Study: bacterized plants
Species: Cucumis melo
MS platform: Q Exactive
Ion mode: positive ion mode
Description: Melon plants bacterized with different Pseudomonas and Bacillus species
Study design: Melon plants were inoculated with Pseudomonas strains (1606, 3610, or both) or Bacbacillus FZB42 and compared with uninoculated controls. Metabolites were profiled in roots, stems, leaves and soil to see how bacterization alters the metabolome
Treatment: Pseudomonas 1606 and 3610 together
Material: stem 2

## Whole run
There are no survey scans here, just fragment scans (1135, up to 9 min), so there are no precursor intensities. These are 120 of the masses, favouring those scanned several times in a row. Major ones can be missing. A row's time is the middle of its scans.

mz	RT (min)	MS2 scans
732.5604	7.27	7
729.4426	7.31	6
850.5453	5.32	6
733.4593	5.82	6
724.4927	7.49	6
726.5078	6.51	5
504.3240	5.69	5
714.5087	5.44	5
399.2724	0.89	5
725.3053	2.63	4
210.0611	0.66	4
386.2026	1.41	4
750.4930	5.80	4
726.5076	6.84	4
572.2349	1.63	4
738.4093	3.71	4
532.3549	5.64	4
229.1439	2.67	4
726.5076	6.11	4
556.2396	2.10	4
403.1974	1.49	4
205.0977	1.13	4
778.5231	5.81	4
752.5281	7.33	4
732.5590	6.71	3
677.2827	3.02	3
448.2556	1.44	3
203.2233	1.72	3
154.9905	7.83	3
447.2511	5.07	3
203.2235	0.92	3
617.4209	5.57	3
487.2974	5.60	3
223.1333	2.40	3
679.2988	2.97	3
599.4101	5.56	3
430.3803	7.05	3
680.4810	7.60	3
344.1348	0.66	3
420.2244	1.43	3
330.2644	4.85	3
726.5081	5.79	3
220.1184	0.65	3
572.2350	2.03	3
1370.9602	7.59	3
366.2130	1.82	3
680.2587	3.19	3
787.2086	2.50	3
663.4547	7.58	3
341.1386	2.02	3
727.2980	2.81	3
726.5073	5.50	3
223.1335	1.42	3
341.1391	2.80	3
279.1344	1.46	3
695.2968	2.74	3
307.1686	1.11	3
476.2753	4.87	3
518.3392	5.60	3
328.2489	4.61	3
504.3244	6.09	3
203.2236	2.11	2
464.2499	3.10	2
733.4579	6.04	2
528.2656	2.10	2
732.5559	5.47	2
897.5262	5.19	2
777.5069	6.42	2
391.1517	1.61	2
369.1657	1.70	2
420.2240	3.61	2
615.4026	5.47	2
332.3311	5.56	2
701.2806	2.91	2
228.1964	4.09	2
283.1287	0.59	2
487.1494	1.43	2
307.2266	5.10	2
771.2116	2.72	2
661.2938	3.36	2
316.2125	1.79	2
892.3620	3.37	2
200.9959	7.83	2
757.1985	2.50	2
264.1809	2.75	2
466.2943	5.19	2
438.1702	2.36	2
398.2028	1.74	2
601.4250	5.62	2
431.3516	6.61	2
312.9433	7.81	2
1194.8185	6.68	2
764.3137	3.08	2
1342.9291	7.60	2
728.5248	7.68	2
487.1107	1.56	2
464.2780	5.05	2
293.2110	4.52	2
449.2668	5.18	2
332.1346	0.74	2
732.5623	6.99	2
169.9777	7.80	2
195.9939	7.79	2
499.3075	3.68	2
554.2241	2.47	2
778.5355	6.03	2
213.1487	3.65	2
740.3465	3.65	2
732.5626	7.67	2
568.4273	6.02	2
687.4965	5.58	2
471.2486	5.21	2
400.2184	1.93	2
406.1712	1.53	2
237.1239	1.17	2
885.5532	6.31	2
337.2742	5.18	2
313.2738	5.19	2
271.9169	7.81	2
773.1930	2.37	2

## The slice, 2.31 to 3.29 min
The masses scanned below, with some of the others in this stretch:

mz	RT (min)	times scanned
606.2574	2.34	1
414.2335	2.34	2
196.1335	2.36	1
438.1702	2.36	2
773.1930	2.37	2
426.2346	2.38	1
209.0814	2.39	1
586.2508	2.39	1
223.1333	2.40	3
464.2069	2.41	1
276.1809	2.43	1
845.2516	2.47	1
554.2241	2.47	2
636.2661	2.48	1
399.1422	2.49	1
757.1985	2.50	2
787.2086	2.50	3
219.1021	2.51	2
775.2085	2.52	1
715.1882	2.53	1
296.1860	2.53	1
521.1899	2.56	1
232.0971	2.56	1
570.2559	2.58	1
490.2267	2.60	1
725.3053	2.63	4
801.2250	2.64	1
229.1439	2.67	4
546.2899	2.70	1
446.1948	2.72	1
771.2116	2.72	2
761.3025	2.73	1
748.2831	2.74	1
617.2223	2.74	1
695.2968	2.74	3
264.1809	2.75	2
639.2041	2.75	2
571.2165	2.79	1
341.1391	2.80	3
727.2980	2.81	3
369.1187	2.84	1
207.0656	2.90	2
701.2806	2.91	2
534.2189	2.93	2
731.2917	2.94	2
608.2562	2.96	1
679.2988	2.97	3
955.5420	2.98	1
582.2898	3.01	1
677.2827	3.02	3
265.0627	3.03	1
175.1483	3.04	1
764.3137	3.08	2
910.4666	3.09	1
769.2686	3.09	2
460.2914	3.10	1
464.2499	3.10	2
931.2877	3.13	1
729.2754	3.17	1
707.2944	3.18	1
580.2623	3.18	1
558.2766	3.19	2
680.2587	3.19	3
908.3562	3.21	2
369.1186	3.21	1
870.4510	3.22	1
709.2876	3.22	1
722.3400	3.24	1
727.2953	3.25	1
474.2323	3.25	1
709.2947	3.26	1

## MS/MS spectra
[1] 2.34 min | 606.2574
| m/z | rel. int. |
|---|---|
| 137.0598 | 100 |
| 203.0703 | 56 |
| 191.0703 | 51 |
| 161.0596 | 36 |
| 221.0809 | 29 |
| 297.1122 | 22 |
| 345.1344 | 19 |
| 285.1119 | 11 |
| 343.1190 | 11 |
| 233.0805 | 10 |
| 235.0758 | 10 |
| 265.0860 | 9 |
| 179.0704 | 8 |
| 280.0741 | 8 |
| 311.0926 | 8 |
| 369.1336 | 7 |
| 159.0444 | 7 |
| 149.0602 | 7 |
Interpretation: C30H40NO12+; most likely C30H36O12 as [M+NH4]+. No structure assigned.
Annotated peaks: m/z 137.0598 C8H9O2+ | m/z 149.0602 C9H9O2+ | m/z 159.0444 C10H7O2+ | m/z 161.0596 C10H9O2+ | m/z 179.0704 C10H11O3+ | m/z 191.0703 C11H11O3+ | m/z 203.0703 C12H11O3+ | m/z 221.0809 C12H13O4+ | m/z 233.0805 C13H13O4+ | m/z 235.0758 C16H11O2+ | m/z 265.0860 C17H13O3+ | m/z 285.1119 C17H17O4+ | m/z 297.1122 C18H17O4+ | m/z 311.0926 C18H15O5+ | m/z 343.1190 C19H19O6+ | m/z 345.1344 C19H21O6+ | m/z 369.1336 C21H21O6+

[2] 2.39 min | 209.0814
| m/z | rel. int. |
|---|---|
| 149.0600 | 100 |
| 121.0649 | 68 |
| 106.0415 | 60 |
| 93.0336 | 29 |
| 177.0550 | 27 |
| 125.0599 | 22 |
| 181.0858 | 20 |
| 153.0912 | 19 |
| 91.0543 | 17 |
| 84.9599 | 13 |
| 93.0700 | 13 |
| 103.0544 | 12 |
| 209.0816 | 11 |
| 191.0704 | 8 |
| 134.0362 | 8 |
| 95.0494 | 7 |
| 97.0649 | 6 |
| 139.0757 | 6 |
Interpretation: Ion formula C11H13O4+; adduct and structure open.
Annotated peaks: m/z 91.0543 C7H7+ | m/z 93.0336 C6H5O+ | m/z 93.0700 C7H9+ | m/z 95.0494 C6H7O+ | m/z 97.0649 C6H9O+ | m/z 103.0544 C8H7+ | m/z 106.0415 C7H6O+• | m/z 121.0649 C8H9O+ | m/z 125.0599 C7H9O2+ | m/z 139.0757 C8H11O2+ | m/z 149.0600 C9H9O2+ | m/z 153.0912 C9H13O2+ | m/z 177.0550 C10H9O3+ | m/z 181.0858 C10H13O3+ | m/z 191.0704 C11H11O3+ | m/z 209.0816 C11H13O4+ (precursor)

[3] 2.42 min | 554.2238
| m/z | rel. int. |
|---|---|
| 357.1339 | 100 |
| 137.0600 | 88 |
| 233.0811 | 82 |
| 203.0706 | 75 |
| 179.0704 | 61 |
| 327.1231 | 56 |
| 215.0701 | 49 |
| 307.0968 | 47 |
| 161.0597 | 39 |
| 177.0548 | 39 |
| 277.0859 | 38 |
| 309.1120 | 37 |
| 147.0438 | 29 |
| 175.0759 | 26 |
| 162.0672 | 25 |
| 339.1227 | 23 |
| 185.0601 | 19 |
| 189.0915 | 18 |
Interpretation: C26H36NO12+; most likely C26H32O12 as [M+NH4]+. No structure assigned.
Annotated peaks: m/z 137.0600 C8H9O2+ | m/z 147.0438 C9H7O2+ | m/z 161.0597 C10H9O2+ | m/z 162.0672 C10H10O2+• | m/z 175.0759 C11H11O2+ | m/z 177.0548 C10H9O3+ | m/z 179.0704 C10H11O3+ | m/z 185.0601 C12H9O2+ | m/z 189.0915 C12H13O2+ | m/z 203.0706 C12H11O3+ | m/z 215.0701 C13H11O3+ | m/z 233.0811 C13H13O4+ | m/z 277.0859 C18H13O3+ | m/z 327.1231 C19H19O5+ | m/z 357.1339 C20H21O6+

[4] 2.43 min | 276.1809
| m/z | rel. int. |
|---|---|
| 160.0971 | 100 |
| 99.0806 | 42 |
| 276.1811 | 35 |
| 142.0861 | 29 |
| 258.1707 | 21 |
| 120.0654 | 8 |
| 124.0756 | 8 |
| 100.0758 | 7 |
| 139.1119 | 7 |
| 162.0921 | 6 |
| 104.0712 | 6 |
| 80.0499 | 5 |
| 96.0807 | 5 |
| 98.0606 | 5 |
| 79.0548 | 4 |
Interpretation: C13H26NO5+; most likely C13H25NO5 as [M+H]+. No structure assigned.
Annotated peaks: m/z 79.0548 C6H7+ | m/z 80.0499 C5H6N+ | m/z 96.0807 C6H10N+ | m/z 98.0606 C5H8NO+ | m/z 99.0806 C6H11O+ | m/z 100.0758 C5H10NO+ | m/z 104.0712 C4H10NO2+ | m/z 120.0654 C4H10NO3+ | m/z 124.0756 C7H10NO+ | m/z 139.1119 C9H15O+ | m/z 142.0861 C7H12NO2+ | m/z 160.0971 C7H14NO3+ | m/z 162.0921 C10H12NO+ | m/z 258.1707 C13H24NO4+ | m/z 276.1811 C13H26NO5+ (precursor)

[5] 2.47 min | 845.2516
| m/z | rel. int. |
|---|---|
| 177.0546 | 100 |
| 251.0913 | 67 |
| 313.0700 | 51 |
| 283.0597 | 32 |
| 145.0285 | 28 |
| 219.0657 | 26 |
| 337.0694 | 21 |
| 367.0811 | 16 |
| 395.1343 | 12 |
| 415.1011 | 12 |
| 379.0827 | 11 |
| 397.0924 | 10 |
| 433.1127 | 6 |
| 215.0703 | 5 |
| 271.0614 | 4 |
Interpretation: Ion formula C40H45O20+; adduct and structure open. Likely class: Flavonoids.
Annotated peaks: m/z 145.0285 C9H5O2+ | m/z 177.0546 C10H9O3+ | m/z 215.0703 C13H11O3+ | m/z 219.0657 C12H11O4+ | m/z 251.0913 C13H15O5+ | m/z 283.0597 C16H11O5+ | m/z 313.0700 C17H13O6+ | m/z 367.0811 C20H15O7+ | m/z 379.0827 C21H15O7+ | m/z 395.1343 C19H23O9+ | m/z 397.0924 C21H17O8+ | m/z 415.1011 C21H19O9+ | m/z 433.1127 C21H21O10+

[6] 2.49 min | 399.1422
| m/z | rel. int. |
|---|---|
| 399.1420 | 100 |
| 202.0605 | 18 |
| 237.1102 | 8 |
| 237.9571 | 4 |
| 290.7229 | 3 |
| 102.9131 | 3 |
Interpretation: Ion formula C20H24NaO7+; adduct and structure open.
Candidates for C20H24O7 [M+Na]+, with the chance of each: COc1cc(C(O)C(CO)Oc2ccc(C=CCO)cc2OC)ccc1O: 0.09 | CC=Cc1cc(O)c(OC(C)C(O)c2cc(O)c(O)c(OC)c2)c(OC)c1 (in silico): 0.06 | other: 0.85
Annotated peaks: m/z 202.0605 C10H11NaO3+• | m/z 237.1102 C11H18NaO4+ | m/z 399.1420 C20H24NaO7+ (precursor)

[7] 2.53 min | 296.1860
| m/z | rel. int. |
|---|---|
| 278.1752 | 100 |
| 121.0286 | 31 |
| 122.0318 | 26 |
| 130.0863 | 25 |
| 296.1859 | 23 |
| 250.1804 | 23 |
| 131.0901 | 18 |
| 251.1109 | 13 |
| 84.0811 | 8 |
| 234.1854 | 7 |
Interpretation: C16H26NO4+; most likely C16H25NO4 as [M+H]+. No structure assigned.
Candidates for C16H25NO4 [M+H]+, with the chance of each: CCCCCCCNC(Cc1ccc(O)c(O)c1)C(=O)O: 0.15 | CCCCCCCC1C(C(=O)O)=C(C)NC(C)=C1C(=O)O: 0.08 | CC(C)C1C(O)OC(=O)C1C1CCC2CN(C)C(=O)C21C: 0.05 | other: 0.72
Annotated peaks: m/z 84.0811 C5H10N+ | m/z 121.0286 C7H5O2+ | m/z 130.0863 C6H12NO2+ | m/z 234.1854 C15H24NO+ | m/z 250.1804 C15H24NO2+ | m/z 278.1752 C16H24NO3+ | m/z 296.1859 C16H26NO4+ (precursor)

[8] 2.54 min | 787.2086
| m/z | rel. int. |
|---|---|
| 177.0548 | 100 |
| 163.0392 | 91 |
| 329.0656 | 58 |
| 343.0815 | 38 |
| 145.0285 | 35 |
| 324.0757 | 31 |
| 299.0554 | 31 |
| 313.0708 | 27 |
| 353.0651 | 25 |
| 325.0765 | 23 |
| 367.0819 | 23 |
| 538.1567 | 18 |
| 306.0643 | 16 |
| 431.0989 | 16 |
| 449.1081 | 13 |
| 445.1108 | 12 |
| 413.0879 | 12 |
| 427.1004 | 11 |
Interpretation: C37H39O19+; most likely C37H38O19 as [M+H]+. No structure assigned. Likely class: Flavonoids.
Candidates for C37H38O19 [M+H]+, with the chance of each: COc1cc(C=CC(=O)OCC2OC(OC3C(c4c(O)cc5oc(-c6ccc(O)c(O)c6)cc(=O)c5c4O)OC(CO)C(O)C3O)C(O)C(O)C2O)ccc1O: 0.16 | 7-O-(6-feruoylglucosyl)isoorientin, COc1cc(C=CC(=O)OCC2OC(Oc3cc4oc(-c5ccc(O)c(O)c5)cc(=O)c4c(O)c3C3OC(CO)C(O)C(O)C3O)C(O)C(O)C2O)ccc1O: 0.08 | other: 0.76
Annotated peaks: m/z 145.0285 C9H5O2+ | m/z 163.0392 C9H7O3+ | m/z 177.0548 C10H9O3+ | m/z 299.0554 C16H11O6+ | m/z 313.0708 C17H13O6+ | m/z 325.0765 C11H17O11+ | m/z 329.0656 C17H13O7+ | m/z 343.0815 C18H15O7+ | m/z 353.0651 C19H13O7+ | m/z 367.0819 C20H15O7+ | m/z 413.0879 C21H17O9+ | m/z 431.0989 C21H19O10+ | m/z 449.1081 C21H21O11+

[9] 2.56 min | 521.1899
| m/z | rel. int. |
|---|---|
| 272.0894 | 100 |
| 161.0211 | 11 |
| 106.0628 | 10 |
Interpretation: Ion formula C26H30N2NaO8+; adduct and structure open.
Annotated peaks: m/z 106.0628 C5H9NNa+ | m/z 161.0211 C7H6NaO3+ | m/z 272.0894 C13H15NNaO4+

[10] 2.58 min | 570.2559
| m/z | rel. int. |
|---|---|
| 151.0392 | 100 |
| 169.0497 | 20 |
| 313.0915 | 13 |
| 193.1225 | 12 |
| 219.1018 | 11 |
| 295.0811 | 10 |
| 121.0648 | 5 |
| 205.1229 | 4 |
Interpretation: C27H40NO12+; most likely C27H36O12 as [M+NH4]+. No structure assigned. Likely class: Tannins.
Candidates for C27H36O12 [M+NH4]+, with the chance of each: COc1cc(C(=O)OCC2OC(OC(C)C=CC3(O)C4(C)COC3(C)CC(=O)C4)C(O)C(O)C2O)ccc1O (in silico): 0.20 | other: 0.80
Annotated peaks: m/z 121.0648 C8H9O+ | m/z 151.0392 C8H7O3+ | m/z 169.0497 C8H9O4+ | m/z 193.1225 C12H17O2+ | m/z 205.1229 C13H17O2+ | m/z 219.1018 C13H15O3+ | m/z 295.0811 C14H15O7+ | m/z 313.0915 C14H17O8+

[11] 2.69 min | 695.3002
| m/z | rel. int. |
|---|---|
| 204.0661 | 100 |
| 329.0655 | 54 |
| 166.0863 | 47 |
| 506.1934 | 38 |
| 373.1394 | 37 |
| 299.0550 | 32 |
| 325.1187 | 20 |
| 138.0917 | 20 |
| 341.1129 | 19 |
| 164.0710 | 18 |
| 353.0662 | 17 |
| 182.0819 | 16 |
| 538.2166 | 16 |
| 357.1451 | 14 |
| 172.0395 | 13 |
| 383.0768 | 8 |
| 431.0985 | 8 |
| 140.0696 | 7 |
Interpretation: Low-mass fragments fit 138.0917 C8H12NO+.

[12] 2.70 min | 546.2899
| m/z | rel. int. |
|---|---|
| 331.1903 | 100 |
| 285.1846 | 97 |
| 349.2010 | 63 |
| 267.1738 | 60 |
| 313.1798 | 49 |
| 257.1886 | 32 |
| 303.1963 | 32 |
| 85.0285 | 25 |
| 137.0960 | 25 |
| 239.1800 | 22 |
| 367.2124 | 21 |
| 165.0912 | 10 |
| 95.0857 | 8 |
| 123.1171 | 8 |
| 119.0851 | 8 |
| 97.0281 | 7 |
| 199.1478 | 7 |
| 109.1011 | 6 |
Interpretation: C26H44NO11+; most likely C26H40O11 as [M+NH4]+. No structure assigned.
Annotated peaks: m/z 85.0285 C4H5O2+ | m/z 95.0857 C7H11+ | m/z 97.0281 C5H5O2+ | m/z 109.1011 C8H13+ | m/z 119.0851 C9H11+ | m/z 123.1171 C9H15+ | m/z 137.0960 C9H13O+ | m/z 165.0912 C10H13O2+ | m/z 199.1478 C15H19+ | m/z 239.1800 C18H23+ | m/z 267.1738 C19H23O+ | m/z 285.1846 C19H25O2+ | m/z 303.1963 C19H27O3+ | m/z 349.2010 C20H29O5+ | m/z 367.2124 C20H31O6+

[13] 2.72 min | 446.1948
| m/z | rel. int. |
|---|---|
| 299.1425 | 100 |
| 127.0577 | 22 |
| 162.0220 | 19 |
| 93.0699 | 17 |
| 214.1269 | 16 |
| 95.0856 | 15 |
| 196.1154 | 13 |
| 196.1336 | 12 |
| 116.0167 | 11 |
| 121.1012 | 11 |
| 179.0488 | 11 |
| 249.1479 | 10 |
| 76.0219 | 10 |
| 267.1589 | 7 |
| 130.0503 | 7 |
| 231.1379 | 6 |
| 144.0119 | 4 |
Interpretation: Best ion formula, uncertain: C19H32N3O7S+.
Annotated peaks: m/z 76.0219 C2H6NS+ | m/z 93.0699 C7H9+ | m/z 95.0856 C7H11+ | m/z 116.0167 C4H6NOS+ | m/z 121.1012 C9H13+ | m/z 127.0577 C7H11S+ | m/z 130.0503 C5H8NO3+ | m/z 144.0119 C5H6NO2S+ | m/z 162.0220 C5H8NO3S+ | m/z 196.1154 C11H18NS+ | m/z 196.1336 C11H18NO2+ | m/z 214.1269 C11H20NOS+ | m/z 231.1379 C15H19O2+ | m/z 249.1479 C15H21O3+ | m/z 267.1589 C15H23O4+ | m/z 299.1425 C14H23N2O3S+

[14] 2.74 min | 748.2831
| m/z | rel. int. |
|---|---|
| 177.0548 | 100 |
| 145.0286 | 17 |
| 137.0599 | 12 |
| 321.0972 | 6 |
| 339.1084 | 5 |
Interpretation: Tentative formulas, best first: C36H46NO16+ 0.37.

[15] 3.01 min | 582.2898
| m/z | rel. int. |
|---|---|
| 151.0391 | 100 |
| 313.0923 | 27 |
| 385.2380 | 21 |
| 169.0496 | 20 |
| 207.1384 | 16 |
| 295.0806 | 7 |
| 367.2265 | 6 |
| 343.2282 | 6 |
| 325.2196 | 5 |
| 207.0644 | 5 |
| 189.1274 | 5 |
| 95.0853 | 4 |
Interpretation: Tentative formulas, best first: C29H44NO11+ 0.11. Low-mass fragments fit 169.0496 C8H9O4+.

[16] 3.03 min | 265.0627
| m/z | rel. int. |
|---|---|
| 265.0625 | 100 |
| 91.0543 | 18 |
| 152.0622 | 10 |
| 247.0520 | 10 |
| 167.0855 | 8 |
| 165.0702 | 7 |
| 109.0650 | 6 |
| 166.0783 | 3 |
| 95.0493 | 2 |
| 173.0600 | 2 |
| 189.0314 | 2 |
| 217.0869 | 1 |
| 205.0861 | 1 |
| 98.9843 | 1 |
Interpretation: Best ion formula, uncertain: C13H14O4P+.
Annotated peaks: m/z 91.0543 C7H7+ | m/z 95.0493 C6H7O+ | m/z 98.9843 H4O4P+ | m/z 109.0650 C7H9O+ | m/z 152.0622 C12H8+• | m/z 165.0702 C13H9+ | m/z 166.0783 C13H10+• | m/z 167.0855 C13H11+ | m/z 189.0314 C7H10O4P+ | m/z 247.0520 C13H12O3P+ | m/z 265.0625 C13H14O4P+ (precursor)

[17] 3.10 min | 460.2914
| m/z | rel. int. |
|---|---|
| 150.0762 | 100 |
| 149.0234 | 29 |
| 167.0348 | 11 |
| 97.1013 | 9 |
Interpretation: Low-mass fragments fit 150.0762 C5H12NO4+, 97.1013 C7H13+.

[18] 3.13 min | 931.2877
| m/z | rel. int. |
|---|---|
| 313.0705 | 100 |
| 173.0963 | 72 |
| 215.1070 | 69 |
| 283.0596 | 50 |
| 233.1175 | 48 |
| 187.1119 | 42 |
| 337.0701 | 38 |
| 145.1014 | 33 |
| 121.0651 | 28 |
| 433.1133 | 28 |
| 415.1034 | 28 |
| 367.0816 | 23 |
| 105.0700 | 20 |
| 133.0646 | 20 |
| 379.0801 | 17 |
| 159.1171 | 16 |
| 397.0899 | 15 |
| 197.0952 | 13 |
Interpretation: Best ion formula, uncertain: C42H52NaO22+. Another ion of the same compound would help confirm this.
Annotated peaks: m/z 105.0700 C8H9+ | m/z 121.0651 C8H9O+ | m/z 133.0646 C9H9O+ | m/z 145.1014 C11H13+ | m/z 159.1171 C12H15+ | m/z 173.0963 C12H13O+ | m/z 187.1119 C13H15O+ | m/z 215.1070 C14H15O2+ | m/z 233.1175 C14H17O3+ | m/z 283.0596 C16H11O5+ | m/z 313.0705 C17H13O6+ | m/z 337.0701 C19H13O6+ | m/z 367.0816 C20H15O7+ | m/z 397.0899 C19H18NaO8+ | m/z 415.1034 C21H19O9+ | m/z 433.1133 C21H21O10+

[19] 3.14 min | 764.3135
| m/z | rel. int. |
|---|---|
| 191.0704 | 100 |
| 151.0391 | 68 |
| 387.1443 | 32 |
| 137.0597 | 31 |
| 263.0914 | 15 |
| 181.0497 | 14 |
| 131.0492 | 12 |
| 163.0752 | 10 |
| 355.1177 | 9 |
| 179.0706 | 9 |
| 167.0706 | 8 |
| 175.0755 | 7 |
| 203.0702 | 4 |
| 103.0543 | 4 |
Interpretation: [M+NH4]+ of C37H46O16; a weak lead is COc1cc(C2OC(c3cc(OC)c(OC(CO)C(O)c4ccc(OC5OC(CO)C(O)C(O)C5O)c(OC)c4)c(OC)c3)C3COCC23)ccc1O or something close to it. Likely class: Lignan glycosides.
Annotated peaks: m/z 103.0543 C8H7+ | m/z 131.0492 C9H7O+ | m/z 137.0597 C8H9O2+ | m/z 151.0391 C8H7O3+ | m/z 163.0752 C10H11O2+ | m/z 167.0706 C9H11O3+ | m/z 175.0755 C11H11O2+ | m/z 179.0706 C10H11O3+ | m/z 181.0497 C9H9O4+ | m/z 191.0704 C11H11O3+ | m/z 203.0702 C12H11O3+ | m/z 263.0914 C14H15O5+ | m/z 355.1177 C20H19O6+ | m/z 387.1443 C21H23O7+

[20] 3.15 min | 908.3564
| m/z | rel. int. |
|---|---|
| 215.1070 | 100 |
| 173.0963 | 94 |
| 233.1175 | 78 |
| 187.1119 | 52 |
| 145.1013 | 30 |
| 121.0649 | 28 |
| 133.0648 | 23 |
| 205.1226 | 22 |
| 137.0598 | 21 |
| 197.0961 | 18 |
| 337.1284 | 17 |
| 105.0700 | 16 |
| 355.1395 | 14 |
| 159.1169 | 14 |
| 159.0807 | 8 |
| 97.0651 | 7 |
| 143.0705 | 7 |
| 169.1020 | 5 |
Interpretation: Low-mass fragments fit 169.1020 C13H13+, 159.1169 C12H15+, 145.1013 C11H13+, 143.0705 C7H11O3+, 121.0649 C8H9O+, 105.0700 C8H9+, 97.0651 C6H9O+.

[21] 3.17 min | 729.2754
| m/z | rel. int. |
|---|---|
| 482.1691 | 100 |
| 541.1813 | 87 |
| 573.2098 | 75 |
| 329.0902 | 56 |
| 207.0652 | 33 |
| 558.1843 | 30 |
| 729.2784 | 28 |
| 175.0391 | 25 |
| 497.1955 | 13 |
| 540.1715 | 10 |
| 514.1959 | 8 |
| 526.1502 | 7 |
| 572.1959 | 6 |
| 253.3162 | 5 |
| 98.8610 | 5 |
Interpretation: C36H42N4NaO11+; most likely C36H42N4O11 as [M+Na]+. No structure assigned. Another ion of the same compound would help confirm this.
Annotated peaks: m/z 175.0391 C10H7O3+ | m/z 329.0902 C18H14N2NaO3+ | m/z 482.1691 C26H25N3NaO5+ | m/z 526.1502 C30H24NO8+ | m/z 540.1715 C25H29N2NaO10+• | m/z 558.1843 C28H29N3NaO8+ | m/z 729.2784 C36H42N4NaO11+ (precursor)

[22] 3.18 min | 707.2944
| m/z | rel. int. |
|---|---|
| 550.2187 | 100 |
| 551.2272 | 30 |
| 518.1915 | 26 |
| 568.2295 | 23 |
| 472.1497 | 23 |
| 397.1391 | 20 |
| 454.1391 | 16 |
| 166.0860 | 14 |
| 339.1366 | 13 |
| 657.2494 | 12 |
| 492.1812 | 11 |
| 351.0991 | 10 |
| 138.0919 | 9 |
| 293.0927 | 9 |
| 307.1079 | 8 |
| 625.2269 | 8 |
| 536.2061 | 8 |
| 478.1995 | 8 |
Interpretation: Appears at about the same time as scan 21, and together they fit one molecule, C36H42N4O11, as [M+Na]+ there and [M+H]+ here. So this ion is probably C36H43N4O11+.
Annotated peaks: m/z 138.0919 C8H12NO+ | m/z 166.0860 C9H12NO2+ | m/z 293.0927 C17H13N2O3+ | m/z 307.1079 C18H15N2O3+ | m/z 339.1366 C22H17N3O+• | m/z 351.0991 C19H15N2O5+ | m/z 397.1391 C21H21N2O6+ | m/z 454.1391 C26H20N3O5+ | m/z 472.1497 C26H22N3O6+ | m/z 518.1915 C28H28N3O7+ | m/z 536.2061 C33H30NO6+ | m/z 550.2187 C29H32N3O8+ | m/z 551.2272 C31H35O9+ | m/z 568.2295 C29H34N3O9+

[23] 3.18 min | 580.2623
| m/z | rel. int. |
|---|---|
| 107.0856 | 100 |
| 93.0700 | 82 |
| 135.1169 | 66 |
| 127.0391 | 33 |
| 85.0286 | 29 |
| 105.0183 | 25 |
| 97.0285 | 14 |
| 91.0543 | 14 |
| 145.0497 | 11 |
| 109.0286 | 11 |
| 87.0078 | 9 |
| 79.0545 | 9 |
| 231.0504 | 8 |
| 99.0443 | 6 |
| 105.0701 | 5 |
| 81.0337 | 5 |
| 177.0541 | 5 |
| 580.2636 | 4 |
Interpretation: C25H42NO14+; most likely C25H38O14 as [M+NH4]+. No structure assigned. Likely class: Prenol lipids.
Annotated peaks: m/z 79.0545 C6H7+ | m/z 81.0337 C5H5O+ | m/z 85.0286 C4H5O2+ | m/z 87.0078 C3H3O3+ | m/z 91.0543 C7H7+ | m/z 93.0700 C7H9+ | m/z 97.0285 C5H5O2+ | m/z 99.0443 C5H7O2+ | m/z 105.0183 C3H5O4+ | m/z 105.0701 C8H9+ | m/z 107.0856 C8H11+ | m/z 109.0286 C6H5O2+ | m/z 127.0391 C6H7O3+ | m/z 135.1169 C10H15+ | m/z 145.0497 C6H9O4+ | m/z 177.0541 C10H9O3+ | m/z 231.0504 C9H11O7+ | m/z 580.2636 C25H42NO14+ (precursor)

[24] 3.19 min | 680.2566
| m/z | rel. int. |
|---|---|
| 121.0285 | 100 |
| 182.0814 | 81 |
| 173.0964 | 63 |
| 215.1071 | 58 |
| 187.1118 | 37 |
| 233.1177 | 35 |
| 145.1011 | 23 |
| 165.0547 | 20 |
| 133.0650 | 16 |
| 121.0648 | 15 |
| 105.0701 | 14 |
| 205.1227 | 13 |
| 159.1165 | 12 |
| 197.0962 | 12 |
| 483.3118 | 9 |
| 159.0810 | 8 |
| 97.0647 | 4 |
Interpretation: Tentative formulas, best first: C32H42NO15+ 0.74. Top candidate: [M+NH4]+ of C32H38O15. Under C32H42NO15+: fragments: 233.1177 C14H17O3+, 215.1071 C14H15O2+, 205.1227 C13H17O2+, 197.0962 C14H13O+, 187.1118 C13H15O+, 182.0814 C9H12NO3+, 173.0964 C12H13O+, 165.0547 C9H9O3+, 159.1165 C12H15+, 159.0810 C11H11O+, 145.1011 C11H13+, 133.0650 C9H9O+, 121.0648 C8H9O+, 121.0285 C7H5O2+, 105.0701 C8H9+, 97.0647 C6H9O+.

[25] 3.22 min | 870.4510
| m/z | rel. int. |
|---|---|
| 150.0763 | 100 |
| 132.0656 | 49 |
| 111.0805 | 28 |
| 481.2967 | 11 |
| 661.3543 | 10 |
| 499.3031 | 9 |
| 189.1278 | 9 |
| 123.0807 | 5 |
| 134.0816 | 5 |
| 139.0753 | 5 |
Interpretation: Low-mass fragments fit 150.0763 C5H12NO4+, 132.0656 C5H10NO3+, 111.0805 C7H11O+.

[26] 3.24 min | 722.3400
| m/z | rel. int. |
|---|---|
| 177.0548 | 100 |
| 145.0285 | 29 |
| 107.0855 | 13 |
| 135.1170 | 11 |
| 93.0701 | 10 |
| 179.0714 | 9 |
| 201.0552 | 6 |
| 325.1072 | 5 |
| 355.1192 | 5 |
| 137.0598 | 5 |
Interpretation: Low-mass fragments fit 135.1170 C10H15+, 107.0855 C8H11+, 93.0701 C7H9+.

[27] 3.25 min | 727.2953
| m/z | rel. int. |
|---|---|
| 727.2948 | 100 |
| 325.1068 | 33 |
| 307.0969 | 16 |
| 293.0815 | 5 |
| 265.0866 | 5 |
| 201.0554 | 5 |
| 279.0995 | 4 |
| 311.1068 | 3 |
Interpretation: Tentative formulas, best first: C31H52O17P+ 0.34; C36H48NaO14+ 0.19.

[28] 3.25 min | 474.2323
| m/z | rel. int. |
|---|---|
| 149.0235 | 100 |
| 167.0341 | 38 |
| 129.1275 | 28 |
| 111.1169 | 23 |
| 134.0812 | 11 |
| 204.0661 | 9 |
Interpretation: C22H36NO10+; most likely C22H32O10 as [M+NH4]+. No structure assigned.
Annotated peaks: m/z 111.1169 C8H15+ | m/z 129.1275 C8H17O+ | m/z 149.0235 C8H5O3+ | m/z 167.0341 C8H7O4+ | m/z 204.0661 C11H10NO3+

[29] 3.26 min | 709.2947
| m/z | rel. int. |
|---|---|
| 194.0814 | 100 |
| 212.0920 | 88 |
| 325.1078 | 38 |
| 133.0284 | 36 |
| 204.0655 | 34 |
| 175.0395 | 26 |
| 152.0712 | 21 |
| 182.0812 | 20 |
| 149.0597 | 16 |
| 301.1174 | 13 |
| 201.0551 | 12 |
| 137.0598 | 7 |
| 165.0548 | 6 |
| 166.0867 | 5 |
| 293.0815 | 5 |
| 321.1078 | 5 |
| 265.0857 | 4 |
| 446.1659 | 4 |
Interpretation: Low-mass fragments fit 166.0867 C9H12NO2+, 152.0712 C8H10NO2+.

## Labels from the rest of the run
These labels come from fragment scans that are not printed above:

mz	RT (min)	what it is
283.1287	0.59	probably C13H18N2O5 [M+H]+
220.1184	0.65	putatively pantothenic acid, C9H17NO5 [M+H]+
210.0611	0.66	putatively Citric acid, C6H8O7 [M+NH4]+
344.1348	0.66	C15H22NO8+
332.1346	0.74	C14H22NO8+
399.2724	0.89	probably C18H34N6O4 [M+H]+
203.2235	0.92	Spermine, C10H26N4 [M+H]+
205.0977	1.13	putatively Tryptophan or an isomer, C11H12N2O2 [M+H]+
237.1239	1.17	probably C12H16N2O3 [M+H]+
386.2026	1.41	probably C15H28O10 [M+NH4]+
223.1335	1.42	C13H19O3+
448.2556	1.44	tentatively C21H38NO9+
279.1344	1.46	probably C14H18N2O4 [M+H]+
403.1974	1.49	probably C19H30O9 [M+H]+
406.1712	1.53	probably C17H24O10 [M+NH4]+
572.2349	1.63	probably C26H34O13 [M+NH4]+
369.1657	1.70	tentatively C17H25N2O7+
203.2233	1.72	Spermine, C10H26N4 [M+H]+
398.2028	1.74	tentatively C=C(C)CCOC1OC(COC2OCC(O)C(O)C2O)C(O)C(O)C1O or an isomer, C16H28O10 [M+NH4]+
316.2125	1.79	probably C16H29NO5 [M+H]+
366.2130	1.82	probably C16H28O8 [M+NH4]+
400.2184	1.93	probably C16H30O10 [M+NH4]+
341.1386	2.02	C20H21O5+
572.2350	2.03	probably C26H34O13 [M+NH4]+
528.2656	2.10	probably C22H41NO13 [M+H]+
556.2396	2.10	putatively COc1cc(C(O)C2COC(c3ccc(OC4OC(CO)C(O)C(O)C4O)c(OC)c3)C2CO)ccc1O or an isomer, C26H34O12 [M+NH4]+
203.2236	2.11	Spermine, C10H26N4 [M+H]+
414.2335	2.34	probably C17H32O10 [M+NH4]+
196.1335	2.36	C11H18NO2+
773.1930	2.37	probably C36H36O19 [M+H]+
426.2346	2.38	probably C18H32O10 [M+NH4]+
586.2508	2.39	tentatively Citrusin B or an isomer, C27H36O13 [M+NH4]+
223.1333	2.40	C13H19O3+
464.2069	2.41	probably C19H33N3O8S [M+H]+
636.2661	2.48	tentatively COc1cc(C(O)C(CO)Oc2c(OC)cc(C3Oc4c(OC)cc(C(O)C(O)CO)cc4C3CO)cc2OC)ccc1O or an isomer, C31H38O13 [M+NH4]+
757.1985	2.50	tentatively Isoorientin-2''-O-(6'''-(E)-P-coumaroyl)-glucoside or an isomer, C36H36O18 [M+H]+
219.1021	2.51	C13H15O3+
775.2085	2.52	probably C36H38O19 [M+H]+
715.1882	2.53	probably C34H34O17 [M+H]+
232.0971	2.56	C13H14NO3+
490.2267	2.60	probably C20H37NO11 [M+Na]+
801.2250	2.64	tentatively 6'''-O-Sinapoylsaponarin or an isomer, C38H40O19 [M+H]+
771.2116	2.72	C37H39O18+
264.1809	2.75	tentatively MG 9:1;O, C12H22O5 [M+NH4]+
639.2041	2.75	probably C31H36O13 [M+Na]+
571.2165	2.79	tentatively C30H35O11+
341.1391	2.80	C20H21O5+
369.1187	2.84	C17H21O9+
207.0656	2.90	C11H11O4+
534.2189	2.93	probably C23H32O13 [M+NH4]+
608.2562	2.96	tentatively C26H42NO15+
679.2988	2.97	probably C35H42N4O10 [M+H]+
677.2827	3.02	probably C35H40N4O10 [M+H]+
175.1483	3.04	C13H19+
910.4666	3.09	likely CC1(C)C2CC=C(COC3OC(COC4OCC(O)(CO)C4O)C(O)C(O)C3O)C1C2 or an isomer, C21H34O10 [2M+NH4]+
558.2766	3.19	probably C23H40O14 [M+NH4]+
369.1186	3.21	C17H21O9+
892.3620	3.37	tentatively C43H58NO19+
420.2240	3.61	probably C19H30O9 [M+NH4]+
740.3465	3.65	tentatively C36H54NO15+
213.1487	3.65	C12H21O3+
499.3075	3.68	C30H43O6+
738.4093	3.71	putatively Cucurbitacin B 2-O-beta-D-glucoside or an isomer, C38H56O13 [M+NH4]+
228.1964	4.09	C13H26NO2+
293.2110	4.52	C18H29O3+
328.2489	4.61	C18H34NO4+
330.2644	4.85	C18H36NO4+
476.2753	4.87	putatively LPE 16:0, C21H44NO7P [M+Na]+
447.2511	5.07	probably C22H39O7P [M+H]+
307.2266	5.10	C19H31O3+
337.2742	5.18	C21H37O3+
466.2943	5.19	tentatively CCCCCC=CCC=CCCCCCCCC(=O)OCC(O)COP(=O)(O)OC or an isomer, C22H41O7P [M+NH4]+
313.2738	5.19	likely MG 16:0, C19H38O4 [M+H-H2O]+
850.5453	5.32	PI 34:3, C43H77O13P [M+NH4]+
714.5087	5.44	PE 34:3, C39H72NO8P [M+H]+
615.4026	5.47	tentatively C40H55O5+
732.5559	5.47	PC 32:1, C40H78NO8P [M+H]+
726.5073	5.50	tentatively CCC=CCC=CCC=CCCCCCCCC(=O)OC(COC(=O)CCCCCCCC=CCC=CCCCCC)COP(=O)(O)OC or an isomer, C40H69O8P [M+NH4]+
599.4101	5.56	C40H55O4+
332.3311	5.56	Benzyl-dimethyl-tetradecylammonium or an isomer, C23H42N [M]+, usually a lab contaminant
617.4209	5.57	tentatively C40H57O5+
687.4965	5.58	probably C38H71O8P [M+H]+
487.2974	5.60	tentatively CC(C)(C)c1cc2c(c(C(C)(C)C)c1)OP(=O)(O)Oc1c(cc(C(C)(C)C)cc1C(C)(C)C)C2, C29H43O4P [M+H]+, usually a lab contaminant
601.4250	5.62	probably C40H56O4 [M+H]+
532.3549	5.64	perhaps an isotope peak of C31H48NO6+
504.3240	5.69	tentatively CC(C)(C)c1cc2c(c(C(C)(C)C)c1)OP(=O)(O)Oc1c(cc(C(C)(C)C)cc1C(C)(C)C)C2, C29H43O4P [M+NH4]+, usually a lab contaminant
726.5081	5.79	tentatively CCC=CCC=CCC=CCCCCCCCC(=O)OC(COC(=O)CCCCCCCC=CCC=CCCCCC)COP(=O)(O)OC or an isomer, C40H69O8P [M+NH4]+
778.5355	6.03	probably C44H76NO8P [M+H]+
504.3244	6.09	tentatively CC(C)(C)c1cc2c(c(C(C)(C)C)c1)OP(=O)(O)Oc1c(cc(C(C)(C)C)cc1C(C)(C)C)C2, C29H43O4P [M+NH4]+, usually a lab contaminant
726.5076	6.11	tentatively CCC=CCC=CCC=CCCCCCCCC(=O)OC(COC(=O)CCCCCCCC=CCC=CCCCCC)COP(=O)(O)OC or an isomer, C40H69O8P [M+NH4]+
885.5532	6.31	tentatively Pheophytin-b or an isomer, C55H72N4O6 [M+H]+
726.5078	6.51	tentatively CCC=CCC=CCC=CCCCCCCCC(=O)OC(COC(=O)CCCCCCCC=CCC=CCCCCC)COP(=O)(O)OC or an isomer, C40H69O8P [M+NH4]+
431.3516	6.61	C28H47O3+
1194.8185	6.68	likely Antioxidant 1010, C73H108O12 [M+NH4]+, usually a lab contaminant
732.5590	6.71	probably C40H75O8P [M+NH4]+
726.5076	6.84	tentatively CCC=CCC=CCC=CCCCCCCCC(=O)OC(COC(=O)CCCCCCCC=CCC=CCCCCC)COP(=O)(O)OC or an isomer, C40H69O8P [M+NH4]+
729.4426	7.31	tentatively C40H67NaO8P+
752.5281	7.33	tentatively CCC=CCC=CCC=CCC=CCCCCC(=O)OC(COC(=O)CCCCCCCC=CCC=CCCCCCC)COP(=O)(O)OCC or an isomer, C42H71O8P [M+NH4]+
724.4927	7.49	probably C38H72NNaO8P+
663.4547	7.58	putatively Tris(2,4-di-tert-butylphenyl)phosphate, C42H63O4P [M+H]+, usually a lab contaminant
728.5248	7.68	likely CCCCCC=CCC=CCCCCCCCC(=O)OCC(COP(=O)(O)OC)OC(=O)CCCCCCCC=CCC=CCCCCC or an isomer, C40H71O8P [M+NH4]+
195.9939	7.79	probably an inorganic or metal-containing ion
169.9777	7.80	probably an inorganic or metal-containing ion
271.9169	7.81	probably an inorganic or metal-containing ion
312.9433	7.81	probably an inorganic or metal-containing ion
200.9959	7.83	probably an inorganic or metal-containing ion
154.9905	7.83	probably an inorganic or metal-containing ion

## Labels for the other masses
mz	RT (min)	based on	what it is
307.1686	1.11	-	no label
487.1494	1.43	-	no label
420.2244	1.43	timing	probably [M+NH4]+ of the molecule that gives 403.1974 (C19H30O9)
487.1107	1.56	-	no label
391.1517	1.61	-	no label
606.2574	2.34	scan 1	probably C30H36O12 [M+NH4]+
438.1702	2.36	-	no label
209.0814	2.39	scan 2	C11H13O4+
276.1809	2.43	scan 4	probably C13H25NO5 [M+H]+
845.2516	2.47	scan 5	C40H45O20+
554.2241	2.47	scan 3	probably C26H32O12 [M+NH4]+
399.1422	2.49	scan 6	C20H24NaO7+
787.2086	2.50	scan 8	probably C37H38O19 [M+H]+
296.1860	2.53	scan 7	probably C16H25NO4 [M+H]+
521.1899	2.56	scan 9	C26H30N2NaO8+
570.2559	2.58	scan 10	probably C27H36O12 [M+NH4]+
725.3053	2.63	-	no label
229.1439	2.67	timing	probably [M+H-H2O]+ of the molecule that gives 264.1809 (tentatively MG 9:1;O)
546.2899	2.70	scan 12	probably C26H40O11 [M+NH4]+
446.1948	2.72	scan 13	tentatively C19H32N3O7S+
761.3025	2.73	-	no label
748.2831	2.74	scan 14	no label
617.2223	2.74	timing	probably [M+H]+ of the molecule that gives 639.2041 (C31H36O13)
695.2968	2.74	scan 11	no label
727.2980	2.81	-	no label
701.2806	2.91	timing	probably [M+Na]+ of the molecule that gives 679.2988 (C35H42N4O10)
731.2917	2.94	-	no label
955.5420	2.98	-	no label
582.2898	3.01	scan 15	no label
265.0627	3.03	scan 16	tentatively C13H14O4P+
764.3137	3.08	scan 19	tentatively COc1cc(C2OC(c3cc(OC)c(OC(CO)C(O)c4ccc(OC5OC(CO)C(O)C(O)C5O)c(OC)c4)c(OC)c3)C3COCC23)ccc1O or an isomer, C37H46O16 [M+NH4]+
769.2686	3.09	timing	probably [M+Na]+ of the molecule that gives 764.3137 (C37H46O16)
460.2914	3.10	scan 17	no label
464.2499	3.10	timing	probably [M+NH4]+ of the molecule that gives 910.4666 (C21H34O10)
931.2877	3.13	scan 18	tentatively C42H52NaO22+
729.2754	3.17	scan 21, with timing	probably [M+Na]+ of the molecule that gives 707.2944 (C36H42N4O11)
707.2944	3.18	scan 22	probably C36H42N4O11 [M+H]+
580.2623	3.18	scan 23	probably C25H38O14 [M+NH4]+
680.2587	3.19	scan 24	no label
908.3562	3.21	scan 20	no label
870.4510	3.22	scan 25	no label
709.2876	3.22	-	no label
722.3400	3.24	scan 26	no label
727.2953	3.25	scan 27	no label
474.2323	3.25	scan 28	probably C22H32O10 [M+NH4]+
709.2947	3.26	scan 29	no label
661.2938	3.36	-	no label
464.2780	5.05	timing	probably [M+NH4]+ of the molecule that gives 447.2511 (C22H39O7P)
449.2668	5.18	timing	probably [M+H]+ of the molecule that gives 466.2943 (tentatively CCCCCC=CCC=CCCCCCCCC(=O)OCC(O)COP(=O)(O)OC or an isomer)
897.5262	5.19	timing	probably [2M+H]+ of the molecule that gives 466.2943 (tentatively CCCCCC=CCC=CCCCCCCCC(=O)OCC(O)COP(=O)(O)OC or an isomer)
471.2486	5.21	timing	probably [M+Na]+ of the molecule that gives 466.2943 (tentatively CCCCCC=CCC=CCCCCCCCC(=O)OCC(O)COP(=O)(O)OC or an isomer)
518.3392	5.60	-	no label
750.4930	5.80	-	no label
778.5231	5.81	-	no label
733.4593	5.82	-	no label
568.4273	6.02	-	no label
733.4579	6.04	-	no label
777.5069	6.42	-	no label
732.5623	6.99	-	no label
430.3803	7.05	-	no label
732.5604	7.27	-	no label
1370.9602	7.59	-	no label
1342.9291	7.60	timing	probably [2M+NH4]+ of the molecule that gives 663.4547 (putatively Tris(2,4-di-tert-butylphenyl)phosphate), usually a lab contaminant
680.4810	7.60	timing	probably [M+NH4]+ of the molecule that gives 663.4547 (putatively Tris(2,4-di-tert-butylphenyl)phosphate), usually a lab contaminant
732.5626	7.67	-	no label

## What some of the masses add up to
- At 1.49 min, 2 masses probably come from one molecule, C19H30O9: 403.1974 [M+H]+ and 420.2244 [M+NH4]+.
- At 2.75 min, 2 masses probably come from one molecule, tentatively MG 9:1;O (C12H22O5): 264.1809 [M+NH4]+ and 229.1439 [M+H-H2O]+.
- At 2.75 min, 2 masses probably come from one molecule, C31H36O13: 639.2041 [M+Na]+ and 617.2223 [M+H]+.
- At 2.97 min, 2 masses probably come from one molecule, C35H42N4O10: 679.2988 [M+H]+ and 701.2806 [M+Na]+.
- At 3.08 min, 2 masses probably come from one molecule, tentatively COc1cc(C2OC(c3cc(OC)c(OC(CO)C(O)c4ccc(OC5OC(CO)C(O)C(O)C5O)c(OC)c4)c(OC)c3)C3COCC23)ccc1O or an isomer (C37H46O16): 764.3137 [M+NH4]+ and 769.2686 [M+Na]+.
- At 3.09 min, 2 masses probably come from one molecule, likely CC1(C)C2CC=C(COC3OC(COC4OCC(O)(CO)C4O)C(O)C(O)C3O)C1C2 or an isomer (C21H34O10): 910.4666 [2M+NH4]+ and 464.2499 [M+NH4]+.
- At 3.18 min, 2 masses probably come from one molecule, C36H42N4O11: 707.2944 [M+H]+ and 729.2754 [M+Na]+.
- At 5.07 min, 2 masses probably come from one molecule, C22H39O7P: 447.2511 [M+H]+ and 464.2780 [M+NH4]+.
- At 5.19 min, 4 masses probably come from one molecule, tentatively CCCCCC=CCC=CCCCCCCCC(=O)OCC(O)COP(=O)(O)OC or an isomer (C22H41O7P): 466.2943 [M+NH4]+, 449.2668 [M+H]+, 471.2486 [M+Na]+ and 897.5262 [2M+H]+.
- At 7.58 min, 3 masses probably come from one molecule, putatively Tris(2,4-di-tert-butylphenyl)phosphate (C42H63O4P), usually a lab contaminant: 663.4547 [M+H]+, 680.4810 [M+NH4]+ and 1342.9291 [2M+NH4]+.